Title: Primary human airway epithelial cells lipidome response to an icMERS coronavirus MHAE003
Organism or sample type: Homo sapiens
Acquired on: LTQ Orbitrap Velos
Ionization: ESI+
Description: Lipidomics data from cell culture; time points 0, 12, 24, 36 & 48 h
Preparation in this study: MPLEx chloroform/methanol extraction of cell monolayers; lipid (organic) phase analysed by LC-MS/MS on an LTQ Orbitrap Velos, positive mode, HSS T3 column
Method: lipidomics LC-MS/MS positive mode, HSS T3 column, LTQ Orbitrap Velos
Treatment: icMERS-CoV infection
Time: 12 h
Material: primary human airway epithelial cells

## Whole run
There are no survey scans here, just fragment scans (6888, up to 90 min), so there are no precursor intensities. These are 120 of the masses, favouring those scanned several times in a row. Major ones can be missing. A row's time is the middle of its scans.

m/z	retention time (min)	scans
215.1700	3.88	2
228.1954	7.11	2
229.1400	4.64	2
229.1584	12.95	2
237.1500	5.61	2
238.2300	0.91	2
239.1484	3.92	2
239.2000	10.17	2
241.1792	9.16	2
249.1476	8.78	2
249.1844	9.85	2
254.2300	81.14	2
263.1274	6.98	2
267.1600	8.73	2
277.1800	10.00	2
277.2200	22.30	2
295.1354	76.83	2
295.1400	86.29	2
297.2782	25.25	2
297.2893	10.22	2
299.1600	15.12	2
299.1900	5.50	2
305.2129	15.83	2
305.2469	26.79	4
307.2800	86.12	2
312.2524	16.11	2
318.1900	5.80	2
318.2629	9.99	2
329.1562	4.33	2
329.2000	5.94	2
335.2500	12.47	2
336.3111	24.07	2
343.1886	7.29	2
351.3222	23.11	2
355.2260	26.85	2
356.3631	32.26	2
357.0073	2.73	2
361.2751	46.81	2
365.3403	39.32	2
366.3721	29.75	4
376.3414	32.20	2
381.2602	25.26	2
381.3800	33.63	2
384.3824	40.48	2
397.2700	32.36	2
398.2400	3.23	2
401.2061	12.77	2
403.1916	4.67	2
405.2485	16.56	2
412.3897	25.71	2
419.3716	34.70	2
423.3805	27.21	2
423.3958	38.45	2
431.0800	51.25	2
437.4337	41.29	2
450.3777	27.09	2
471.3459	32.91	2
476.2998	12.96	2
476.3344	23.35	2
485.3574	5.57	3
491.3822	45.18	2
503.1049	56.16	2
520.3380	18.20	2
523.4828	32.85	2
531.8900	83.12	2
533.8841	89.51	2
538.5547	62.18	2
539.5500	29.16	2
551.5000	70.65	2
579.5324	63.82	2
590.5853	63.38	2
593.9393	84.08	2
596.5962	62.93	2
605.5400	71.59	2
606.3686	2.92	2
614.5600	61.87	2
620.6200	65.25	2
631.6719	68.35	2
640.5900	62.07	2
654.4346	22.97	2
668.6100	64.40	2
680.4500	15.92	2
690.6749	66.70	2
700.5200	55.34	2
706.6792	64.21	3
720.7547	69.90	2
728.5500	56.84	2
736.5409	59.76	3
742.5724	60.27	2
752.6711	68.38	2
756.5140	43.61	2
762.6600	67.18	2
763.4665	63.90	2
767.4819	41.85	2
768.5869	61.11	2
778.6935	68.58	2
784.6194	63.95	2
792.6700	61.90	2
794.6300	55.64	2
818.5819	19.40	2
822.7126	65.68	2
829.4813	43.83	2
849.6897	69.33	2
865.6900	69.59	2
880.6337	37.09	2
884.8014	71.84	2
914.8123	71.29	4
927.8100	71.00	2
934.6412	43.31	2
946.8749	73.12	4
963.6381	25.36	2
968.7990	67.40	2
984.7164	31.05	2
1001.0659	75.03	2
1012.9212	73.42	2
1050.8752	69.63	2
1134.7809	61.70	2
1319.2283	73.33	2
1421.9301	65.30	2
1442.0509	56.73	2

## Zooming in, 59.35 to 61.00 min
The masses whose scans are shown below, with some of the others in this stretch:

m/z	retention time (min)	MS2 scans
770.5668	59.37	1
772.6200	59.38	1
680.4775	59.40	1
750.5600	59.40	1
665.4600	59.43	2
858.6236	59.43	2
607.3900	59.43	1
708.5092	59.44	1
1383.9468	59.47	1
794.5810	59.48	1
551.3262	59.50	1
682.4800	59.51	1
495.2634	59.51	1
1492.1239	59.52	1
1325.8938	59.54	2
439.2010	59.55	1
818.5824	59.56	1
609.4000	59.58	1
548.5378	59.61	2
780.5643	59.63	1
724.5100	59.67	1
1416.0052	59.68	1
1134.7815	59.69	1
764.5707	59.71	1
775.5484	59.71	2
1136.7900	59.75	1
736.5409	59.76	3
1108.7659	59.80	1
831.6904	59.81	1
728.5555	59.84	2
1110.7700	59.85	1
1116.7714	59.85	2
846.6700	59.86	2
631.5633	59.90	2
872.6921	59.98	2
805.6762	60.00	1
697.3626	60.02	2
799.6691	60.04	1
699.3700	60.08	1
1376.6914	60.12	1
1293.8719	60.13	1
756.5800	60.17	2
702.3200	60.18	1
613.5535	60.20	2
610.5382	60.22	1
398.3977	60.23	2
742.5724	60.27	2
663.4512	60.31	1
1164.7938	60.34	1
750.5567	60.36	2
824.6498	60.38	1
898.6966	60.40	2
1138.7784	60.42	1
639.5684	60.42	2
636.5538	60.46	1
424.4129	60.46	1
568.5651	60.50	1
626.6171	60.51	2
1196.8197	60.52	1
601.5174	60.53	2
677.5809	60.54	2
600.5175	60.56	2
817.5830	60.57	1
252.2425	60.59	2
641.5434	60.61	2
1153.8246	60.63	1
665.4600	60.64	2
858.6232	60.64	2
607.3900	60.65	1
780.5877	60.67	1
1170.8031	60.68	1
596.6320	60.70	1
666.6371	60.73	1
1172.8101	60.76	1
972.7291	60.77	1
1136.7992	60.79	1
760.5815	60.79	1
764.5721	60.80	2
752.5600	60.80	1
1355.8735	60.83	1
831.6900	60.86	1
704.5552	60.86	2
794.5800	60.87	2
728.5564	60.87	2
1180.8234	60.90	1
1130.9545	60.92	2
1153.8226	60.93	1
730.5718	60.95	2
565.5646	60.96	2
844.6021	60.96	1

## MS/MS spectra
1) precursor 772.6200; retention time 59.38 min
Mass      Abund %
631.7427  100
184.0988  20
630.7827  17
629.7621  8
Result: Best ion formula, uncertain: C44H87NO7P+. Much of the strong signal is not assigned to this ion.

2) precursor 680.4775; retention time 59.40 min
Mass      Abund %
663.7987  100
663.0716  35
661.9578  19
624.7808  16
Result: Best ion formula, uncertain: C42H67NO4P+. Another ion of the same compound would help confirm this. Much of the strong signal is not assigned to this ion.

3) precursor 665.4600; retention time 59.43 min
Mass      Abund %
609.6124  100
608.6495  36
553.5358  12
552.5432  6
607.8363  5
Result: Best ion formula, uncertain: C42H64O4P+. The selected precursor is its M+2 isotope peak.

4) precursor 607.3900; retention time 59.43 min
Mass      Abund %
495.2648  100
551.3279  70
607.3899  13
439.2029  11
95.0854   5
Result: C38H56O4P+; most likely C38H55O4P as [M+H]+. No structure assigned. Confidence 0.80.
Ranked candidates for C38H55O4P [M+H]+: CC(C)(C)c1ccc(OP(=O)(Oc2ccc(C(C)(C)C)cc2C(C)(C)C)Oc2ccc(C(C)(C)C)cc2C(C)(C)C)cc1 (in silico) (0.15); (2-tert-butylphenyl) bis(2,4-ditert-butylphenyl) phosphate, CC(C)(C)c1ccc(OP(=O)(Oc2ccccc2C(C)(C)C)Oc2ccc(C(C)(C)C)cc2C(C)(C)C)c(C(C)(C)C)c1 (0.06); not listed (0.79)
Annotated peaks: 607.3899 C38H56O4P+ (precursor); 551.3279 C34H48O4P+ loss of C4H8; 495.2648 C30H40O4P+; 439.2029 C26H32O4P+; 95.0854 C7H11+

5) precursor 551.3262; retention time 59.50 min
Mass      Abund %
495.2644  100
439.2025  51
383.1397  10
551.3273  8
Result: C34H48O4P+; most likely C34H47O4P as [M+H]+. No structure assigned. Confidence 0.75.
Ranked candidates for C34H47O4P [M+H]+: bis(2,4-ditert-butylphenyl) phenyl phosphate, CC(C)(C)c1ccc(OP(=O)(Oc2ccccc2)Oc2ccc(C(C)(C)C)cc2C(C)(C)C)c(C(C)(C)C)c1 (0.28); CC(C)(C)c1ccc(OP(=O)(Oc2ccc(C(C)(C)C)cc2)Oc2ccc(C(C)(C)C)cc2C(C)(C)C)cc1 (in silico) (0.03); not listed (0.69)
Annotated peaks: 551.3273 C34H48O4P+ (precursor); 495.2644 C30H40O4P+ loss of C4H8; 439.2025 C26H32O4P+; 383.1397 C22H24O4P+

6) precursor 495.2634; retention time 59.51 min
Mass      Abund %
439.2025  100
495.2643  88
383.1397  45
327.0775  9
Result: Tentatively tris(4-tert-butylphenyl) phosphate, CC(C)(C)c1ccc(OP(=O)(Oc2ccc(C(C)(C)C)cc2)Oc2ccc(C(C)(C)C)cc2)cc1 (C30H39O4P, [M+H]+). Confidence 0.53. Likely class: Organic phosphoric acids and derivatives.
Ranked candidates for C30H39O4P [M+H]+: tris(4-tert-butylphenyl) phosphate, CC(C)(C)c1ccc(OP(=O)(Oc2ccc(C(C)(C)C)cc2)Oc2ccc(C(C)(C)C)cc2)cc1 (0.53); Tris(tert-butylphenyl) phosphate, CC(C)(C)c1ccccc1OP(=O)(Oc1ccccc1C(C)(C)C)Oc1ccccc1C(C)(C)C (0.09); tris[4-(2-methylpropyl)phenyl] phosphate, CC(C)Cc1ccc(OP(=O)(Oc2ccc(CC(C)C)cc2)Oc2ccc(CC(C)C)cc2)cc1 (0.06); not listed (0.32)
Annotated peaks: 495.2643 C30H40O4P+ (precursor); 439.2025 C26H32O4P+ loss of C4H8; 383.1397 C22H24O4P+; 327.0775 C18H16O4P+

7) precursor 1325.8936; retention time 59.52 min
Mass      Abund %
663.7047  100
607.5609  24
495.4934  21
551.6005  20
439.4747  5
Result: Best ion formula, uncertain: C84H127O8P2+. Another ion of the same compound would help confirm this. Much of the strong signal is not assigned to this ion.

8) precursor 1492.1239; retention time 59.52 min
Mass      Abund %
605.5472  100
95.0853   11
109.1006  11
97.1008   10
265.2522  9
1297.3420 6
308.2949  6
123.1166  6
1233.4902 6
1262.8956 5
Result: Fragments with one fitting formula: 123.1166 C9H15+, 109.1006 C8H13+, 97.1008 C7H13+, 95.0853 C7H11+.

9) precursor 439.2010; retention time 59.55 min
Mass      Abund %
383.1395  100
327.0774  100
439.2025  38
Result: C26H32O4P+; most likely C26H31O4P as [M+H]+. No structure assigned. Confidence 0.78.
Annotated peaks: 439.2025 C26H32O4P+ (precursor); 383.1395 C22H24O4P+ loss of C4H8; 327.0774 C18H16O4P+

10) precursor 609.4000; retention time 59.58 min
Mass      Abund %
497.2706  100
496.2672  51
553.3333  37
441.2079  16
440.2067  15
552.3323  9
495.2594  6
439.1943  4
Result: Ranked ion formulas (unconfirmed): C34H57O9+ 0.16.

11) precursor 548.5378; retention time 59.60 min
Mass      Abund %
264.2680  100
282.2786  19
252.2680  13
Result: Fragments are those of a ceramide. Mass fits Cer 18:1;O2/18:0, C36H71NO3, as [M+H-H2O]+. Double-bond positions are not determined.
Annotated peaks: 282.2786 C18H36NO+; 264.2680 C18H34N+; 252.2680 C17H34N+

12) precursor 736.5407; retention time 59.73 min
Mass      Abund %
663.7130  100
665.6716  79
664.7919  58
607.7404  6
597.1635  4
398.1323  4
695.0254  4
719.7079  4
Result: Best ion formula, uncertain: C51H71NNaO+. A better scan would help confirm this. Much of the strong signal is not assigned to this ion.

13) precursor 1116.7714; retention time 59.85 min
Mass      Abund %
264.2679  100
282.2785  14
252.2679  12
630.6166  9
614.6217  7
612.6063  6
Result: [M+H-H2O]+ of C60H111NO18; a weak lead is iGb3Cer d18:1/24:1, CCCCCCCCC=CCCCCCCCCCCCCCC(=O)NC(COC1OC(CO)C(OC2OC(CO)C(O)C(OC3OC(CO)C(O)C(O)C3O)C2O)C(O)C1O)C(O)C=CCCCCCCCCCCCCC or something close to it. Confidence 0.51. Likely class: Sphingolipids.
Annotated peaks: 630.6166 C42H80NO2+; 614.6217 C42H80NO+; 282.2785 C18H36NO+; 264.2679 C18H34N+; 252.2679 C17H34N+

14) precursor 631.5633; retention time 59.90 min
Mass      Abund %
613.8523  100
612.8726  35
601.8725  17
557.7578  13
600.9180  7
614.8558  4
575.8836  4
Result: Reads as inorganic or metal-containing ion. A better scan would help confirm this. Confidence 0.78.

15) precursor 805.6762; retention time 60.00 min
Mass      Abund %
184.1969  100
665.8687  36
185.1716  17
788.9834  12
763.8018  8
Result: Best ion formula, uncertain: C45H94N2O7P+. A better scan would help confirm this. Much of the strong signal is not assigned to this ion.

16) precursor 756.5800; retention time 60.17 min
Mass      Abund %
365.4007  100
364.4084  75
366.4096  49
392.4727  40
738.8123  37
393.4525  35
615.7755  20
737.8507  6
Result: Best ion formula, uncertain: C43H81NO7P+. The selected precursor is its M+2 isotope peak.

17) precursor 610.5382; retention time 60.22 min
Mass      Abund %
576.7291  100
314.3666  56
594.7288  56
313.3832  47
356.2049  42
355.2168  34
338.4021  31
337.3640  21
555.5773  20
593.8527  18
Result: Reads as siloxane background ion. A better scan would help confirm this. Confidence 0.90.

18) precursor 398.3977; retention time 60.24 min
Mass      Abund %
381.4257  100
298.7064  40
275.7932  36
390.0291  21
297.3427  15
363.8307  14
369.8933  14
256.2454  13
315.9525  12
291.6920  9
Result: Ion formula C25H52NO2+; adduct and structure open. A better scan would help confirm this.

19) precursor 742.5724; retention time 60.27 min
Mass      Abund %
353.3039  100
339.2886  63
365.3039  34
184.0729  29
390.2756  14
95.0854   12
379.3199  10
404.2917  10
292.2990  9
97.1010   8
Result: Best ion formula, uncertain: C42H81NO7P+.
Annotated peaks: 390.2756 C20H41NO4P+; 379.3199 C24H43O3+; 365.3039 C23H41O3+; 353.3039 C22H41O3+; 339.2886 C21H39O3+; 292.2990 C20H38N+; 184.0729 C5H15NO4P+; 97.1010 C7H13+; 95.0854 C7H11+

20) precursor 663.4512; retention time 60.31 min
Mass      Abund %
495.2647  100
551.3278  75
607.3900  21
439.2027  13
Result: [M+H]+ of C42H63O4P, probably Tris(2,4-di-tert-butylphenyl)phosphate, CC(C)(C)c1ccc(OP(=O)(Oc2ccc(C(C)(C)C)cc2C(C)(C)C)Oc2ccc(C(C)(C)C)cc2C(C)(C)C)c(C(C)(C)C)c1. Confidence 0.80. Likely class: Organic phosphoric acids and derivatives.
Ranked candidates for C42H63O4P [M+H]+: Tris(2,4-di-tert-butylphenyl)phosphate, CC(C)(C)c1ccc(OP(=O)(Oc2ccc(C(C)(C)C)cc2C(C)(C)C)Oc2ccc(C(C)(C)C)cc2C(C)(C)C)c(C(C)(C)C)c1 (0.80); tris(3,5-ditert-butylphenyl) phosphate, CC(C)(C)c1cc(OP(=O)(Oc2cc(C(C)(C)C)cc(C(C)(C)C)c2)Oc2cc(C(C)(C)C)cc(C(C)(C)C)c2)cc(C(C)(C)C)c1 (0.04); not listed (0.16)
Annotated peaks: 607.3900 C38H56O4P+ loss of C4H8; 551.3278 C34H48O4P+; 495.2647 C30H40O4P+; 439.2027 C26H32O4P+

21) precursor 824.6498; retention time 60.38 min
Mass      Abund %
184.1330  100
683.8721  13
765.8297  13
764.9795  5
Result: Tentatively the lipid PC 40:2 (C48H92NO8P, [M+H-H2O]+). Confidence 0.51.
Annotated peaks: 184.1330 C10H18NO2+

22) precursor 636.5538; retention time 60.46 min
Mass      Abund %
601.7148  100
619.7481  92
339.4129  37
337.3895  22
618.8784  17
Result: Ion formula C39H74NO5+; adduct and structure open. A better scan would help confirm this. Much of the strong signal is not assigned to this ion.

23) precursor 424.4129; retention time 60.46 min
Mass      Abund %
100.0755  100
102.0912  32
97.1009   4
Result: C27H54NO2+; most likely C27H53NO2 as [M+H]+. No structure assigned. Confidence 0.76.
Annotated peaks: 102.0912 C5H12NO+; 100.0755 C5H10NO+; 97.1009 C7H13+

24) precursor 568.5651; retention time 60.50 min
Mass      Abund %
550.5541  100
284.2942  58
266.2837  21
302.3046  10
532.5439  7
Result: Lipid Cer 36:0;O2 (C36H73NO3, [M+H]+), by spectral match. (ceramide).
Annotated peaks: 550.5541 C36H72NO2+ loss of H2O; 532.5439 C36H70NO+ loss of 2 H2O; 302.3046 C18H40NO2+; 284.2942 C18H38NO+; 266.2837 C18H36N+

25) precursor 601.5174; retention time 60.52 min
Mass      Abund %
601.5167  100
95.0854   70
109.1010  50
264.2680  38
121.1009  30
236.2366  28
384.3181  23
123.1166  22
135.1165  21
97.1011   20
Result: C39H69O4+; most likely C39H70O5 as [M+H-H2O]+. No structure assigned. Confidence 0.86. Likely class: Glycerolipids.
Annotated peaks: 601.5167 C39H69O4+ (precursor); 135.1165 C10H15+; 123.1166 C9H15+; 121.1009 C9H13+; 109.1010 C8H13+; 97.1011 C7H13+; 95.0854 C7H11+

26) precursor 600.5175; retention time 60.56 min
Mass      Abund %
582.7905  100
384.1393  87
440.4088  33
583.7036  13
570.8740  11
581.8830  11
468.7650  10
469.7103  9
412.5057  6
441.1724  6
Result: Ion formula C35H70NO6+; adduct and structure open. A better scan would help confirm this. Much of the strong signal is not assigned to this ion.

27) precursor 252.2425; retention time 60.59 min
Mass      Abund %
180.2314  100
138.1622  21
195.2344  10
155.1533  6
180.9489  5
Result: Ion formula C15H30N3+; adduct and structure open. A better scan would help confirm this. Much of the strong signal is not assigned to this ion.

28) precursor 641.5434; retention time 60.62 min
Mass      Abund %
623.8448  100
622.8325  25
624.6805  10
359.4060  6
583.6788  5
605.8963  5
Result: Ion formula C37H73N2O6+; adduct and structure open. Another ion of the same compound would help confirm this.

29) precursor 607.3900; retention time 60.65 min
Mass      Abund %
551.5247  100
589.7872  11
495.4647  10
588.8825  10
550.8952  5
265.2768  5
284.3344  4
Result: Best ion formula, uncertain: C38H56O4P+. A better scan would help confirm this.

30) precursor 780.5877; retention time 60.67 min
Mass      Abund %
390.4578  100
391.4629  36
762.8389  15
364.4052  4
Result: Best ion formula, uncertain: C45H83NO7P+. Much of the strong signal is not assigned to this ion.

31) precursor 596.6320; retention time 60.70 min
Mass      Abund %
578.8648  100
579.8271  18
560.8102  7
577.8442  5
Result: Best ion formula, uncertain: C39H82NO2+.

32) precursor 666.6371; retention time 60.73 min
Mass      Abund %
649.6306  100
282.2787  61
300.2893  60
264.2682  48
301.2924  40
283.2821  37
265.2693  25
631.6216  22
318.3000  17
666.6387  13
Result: Ion formula C42H84NO4+; adduct and structure open.

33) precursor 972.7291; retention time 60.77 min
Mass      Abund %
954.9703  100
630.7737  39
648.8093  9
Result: Ion formula C54H102NO13+; adduct and structure open. A better scan would help confirm this. Much of the strong signal is not assigned to this ion.

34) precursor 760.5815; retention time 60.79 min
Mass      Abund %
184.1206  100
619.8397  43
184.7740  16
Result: Best ion formula, uncertain: C42H83NO8P+. A better scan would help confirm this. Much of the strong signal is not assigned to this ion.

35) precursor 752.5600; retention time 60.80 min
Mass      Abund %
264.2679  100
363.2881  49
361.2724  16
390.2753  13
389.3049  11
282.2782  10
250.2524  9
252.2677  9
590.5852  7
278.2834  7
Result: Best ion formula, uncertain: C43H79NO7P+. Confidence 0.51.
Annotated peaks: 590.5852 C39H76NO2+; 390.2753 C20H41NO4P+; 389.3049 C25H41O3+; 363.2881 C23H39O3+; 361.2724 C23H37O3+; 282.2782 C18H36NO+; 278.2834 C19H36N+; 264.2679 C18H34N+; 252.2677 C17H34N+; 250.2524 C17H32N+

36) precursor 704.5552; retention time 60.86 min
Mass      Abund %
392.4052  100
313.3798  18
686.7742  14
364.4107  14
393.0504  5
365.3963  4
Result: Ion formula C39H79NO7P+; adduct and structure open. A better scan would help confirm this.

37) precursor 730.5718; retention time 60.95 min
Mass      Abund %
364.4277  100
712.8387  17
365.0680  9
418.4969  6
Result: Best ion formula, uncertain: C41H81NO7P+. Much of the strong signal is not assigned to this ion.

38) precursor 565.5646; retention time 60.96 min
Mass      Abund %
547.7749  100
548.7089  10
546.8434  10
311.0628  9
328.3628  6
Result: Ion formula C36H73N2O2+; adduct and structure open. A better scan would help confirm this. Much of the strong signal is not assigned to this ion.

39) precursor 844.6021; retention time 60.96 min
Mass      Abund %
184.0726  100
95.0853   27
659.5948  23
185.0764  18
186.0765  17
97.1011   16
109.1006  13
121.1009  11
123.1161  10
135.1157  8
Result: C46H87NO10P+; most likely C46H86NO10P as [M+H]+. No structure assigned. Confidence 0.93.
Annotated peaks: 659.5948 C43H79O4+; 184.0726 C5H15NO4P+; 135.1157 C10H15+; 123.1161 C9H15+; 121.1009 C9H13+; 109.1006 C8H13+; 97.1011 C7H13+; 95.0853 C7H11+

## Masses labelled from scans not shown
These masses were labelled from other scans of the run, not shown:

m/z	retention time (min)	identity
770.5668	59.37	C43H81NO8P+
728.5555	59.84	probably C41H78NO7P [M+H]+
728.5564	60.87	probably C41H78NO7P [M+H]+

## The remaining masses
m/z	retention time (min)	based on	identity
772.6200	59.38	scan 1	tentatively C44H87NO7P+ (the spectrum may be mixed)
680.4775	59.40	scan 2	tentatively C42H67NO4P+ (the spectrum may be mixed)
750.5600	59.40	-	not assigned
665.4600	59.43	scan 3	perhaps an isotope peak of C42H64O4P+
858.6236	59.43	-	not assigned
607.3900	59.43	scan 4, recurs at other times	probably C38H55O4P [M+H]+ (perhaps background, or a peak's tail)
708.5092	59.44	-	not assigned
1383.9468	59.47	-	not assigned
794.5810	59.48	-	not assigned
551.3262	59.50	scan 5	probably C34H47O4P [M+H]+
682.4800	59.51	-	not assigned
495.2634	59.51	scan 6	tentatively tris(4-tert-butylphenyl) phosphate, C30H39O4P [M+H]+, usually a lab contaminant
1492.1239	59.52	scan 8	not assigned
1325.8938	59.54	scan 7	tentatively C84H127O8P2+ (the spectrum may be mixed)
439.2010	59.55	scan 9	probably C26H31O4P [M+H]+
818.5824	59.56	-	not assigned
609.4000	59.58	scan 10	not assigned
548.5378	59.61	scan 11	Cer 18:1;O2/18:0, C36H71NO3 [M+H-H2O]+
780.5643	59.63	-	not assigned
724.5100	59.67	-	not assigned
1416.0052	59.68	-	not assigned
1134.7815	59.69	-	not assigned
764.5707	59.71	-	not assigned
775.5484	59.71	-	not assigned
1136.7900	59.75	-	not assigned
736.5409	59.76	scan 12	tentatively C51H71NNaO+ (the spectrum may be mixed)
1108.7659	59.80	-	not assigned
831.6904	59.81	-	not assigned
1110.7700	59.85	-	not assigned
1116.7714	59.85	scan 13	tentatively iGb3Cer d18:1/24:1 or an isomer, C60H111NO18 [M+H-H2O]+
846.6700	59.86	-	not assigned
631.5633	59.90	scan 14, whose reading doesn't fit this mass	not assigned
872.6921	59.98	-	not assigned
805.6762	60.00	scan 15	tentatively C45H94N2O7P+ (the spectrum may be mixed)
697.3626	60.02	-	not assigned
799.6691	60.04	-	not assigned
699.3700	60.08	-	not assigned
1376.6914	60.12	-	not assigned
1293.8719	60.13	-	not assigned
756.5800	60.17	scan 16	perhaps an isotope peak of C43H81NO7P+
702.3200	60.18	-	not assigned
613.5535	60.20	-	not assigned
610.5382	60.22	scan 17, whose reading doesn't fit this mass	not assigned
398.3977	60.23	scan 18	probably C25H52NO2+
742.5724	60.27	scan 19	tentatively C42H81NO7P+
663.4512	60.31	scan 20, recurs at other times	likely Tris(2,4-di-tert-butylphenyl)phosphate, C42H63O4P [M+H]+, usually a lab contaminant (perhaps background, or a peak's tail)
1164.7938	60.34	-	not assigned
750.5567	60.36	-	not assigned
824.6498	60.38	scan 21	tentatively PC 40:2, C48H92NO8P [M+H-H2O]+
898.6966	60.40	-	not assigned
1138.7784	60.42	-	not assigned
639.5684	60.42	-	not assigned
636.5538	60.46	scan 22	probably C39H74NO5+ (the spectrum may be mixed)
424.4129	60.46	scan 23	probably C27H53NO2 [M+H]+
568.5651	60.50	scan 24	putatively Cer 36:0;O2, C36H73NO3 [M+H]+
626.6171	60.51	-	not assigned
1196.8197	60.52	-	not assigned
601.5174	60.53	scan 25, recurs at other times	probably C39H70O5 [M+H-H2O]+ (perhaps background, or a peak's tail)
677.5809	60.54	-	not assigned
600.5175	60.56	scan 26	probably C35H70NO6+ (the spectrum may be mixed)
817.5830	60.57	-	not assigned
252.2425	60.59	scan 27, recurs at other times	probably C15H30N3+ (the spectrum may be mixed) (perhaps background, or a peak's tail)
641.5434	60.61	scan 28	probably C37H73N2O6+
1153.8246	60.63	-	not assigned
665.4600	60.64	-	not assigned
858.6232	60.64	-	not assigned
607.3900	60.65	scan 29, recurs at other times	tentatively C38H56O4P+ (perhaps background, or a peak's tail)
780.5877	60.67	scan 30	tentatively C45H83NO7P+ (the spectrum may be mixed)
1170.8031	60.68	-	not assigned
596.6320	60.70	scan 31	tentatively C39H82NO2+
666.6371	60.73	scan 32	probably C42H84NO4+
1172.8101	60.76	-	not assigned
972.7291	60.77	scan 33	probably C54H102NO13+ (the spectrum may be mixed)
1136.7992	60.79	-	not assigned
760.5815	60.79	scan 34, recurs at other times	tentatively C42H83NO8P+ (the spectrum may be mixed) (perhaps background, or a peak's tail)
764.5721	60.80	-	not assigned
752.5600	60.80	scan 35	tentatively C43H79NO7P+
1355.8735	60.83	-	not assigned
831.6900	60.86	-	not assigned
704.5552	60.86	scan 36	probably C39H79NO7P+
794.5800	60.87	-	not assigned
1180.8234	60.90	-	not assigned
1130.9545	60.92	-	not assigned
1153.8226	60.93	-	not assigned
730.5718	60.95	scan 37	tentatively C41H81NO7P+ (the spectrum may be mixed)
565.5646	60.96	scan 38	probably C36H73N2O2+ (the spectrum may be mixed)
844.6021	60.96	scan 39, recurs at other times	probably C46H86NO10P [M+H]+ (perhaps background, or a peak's tail)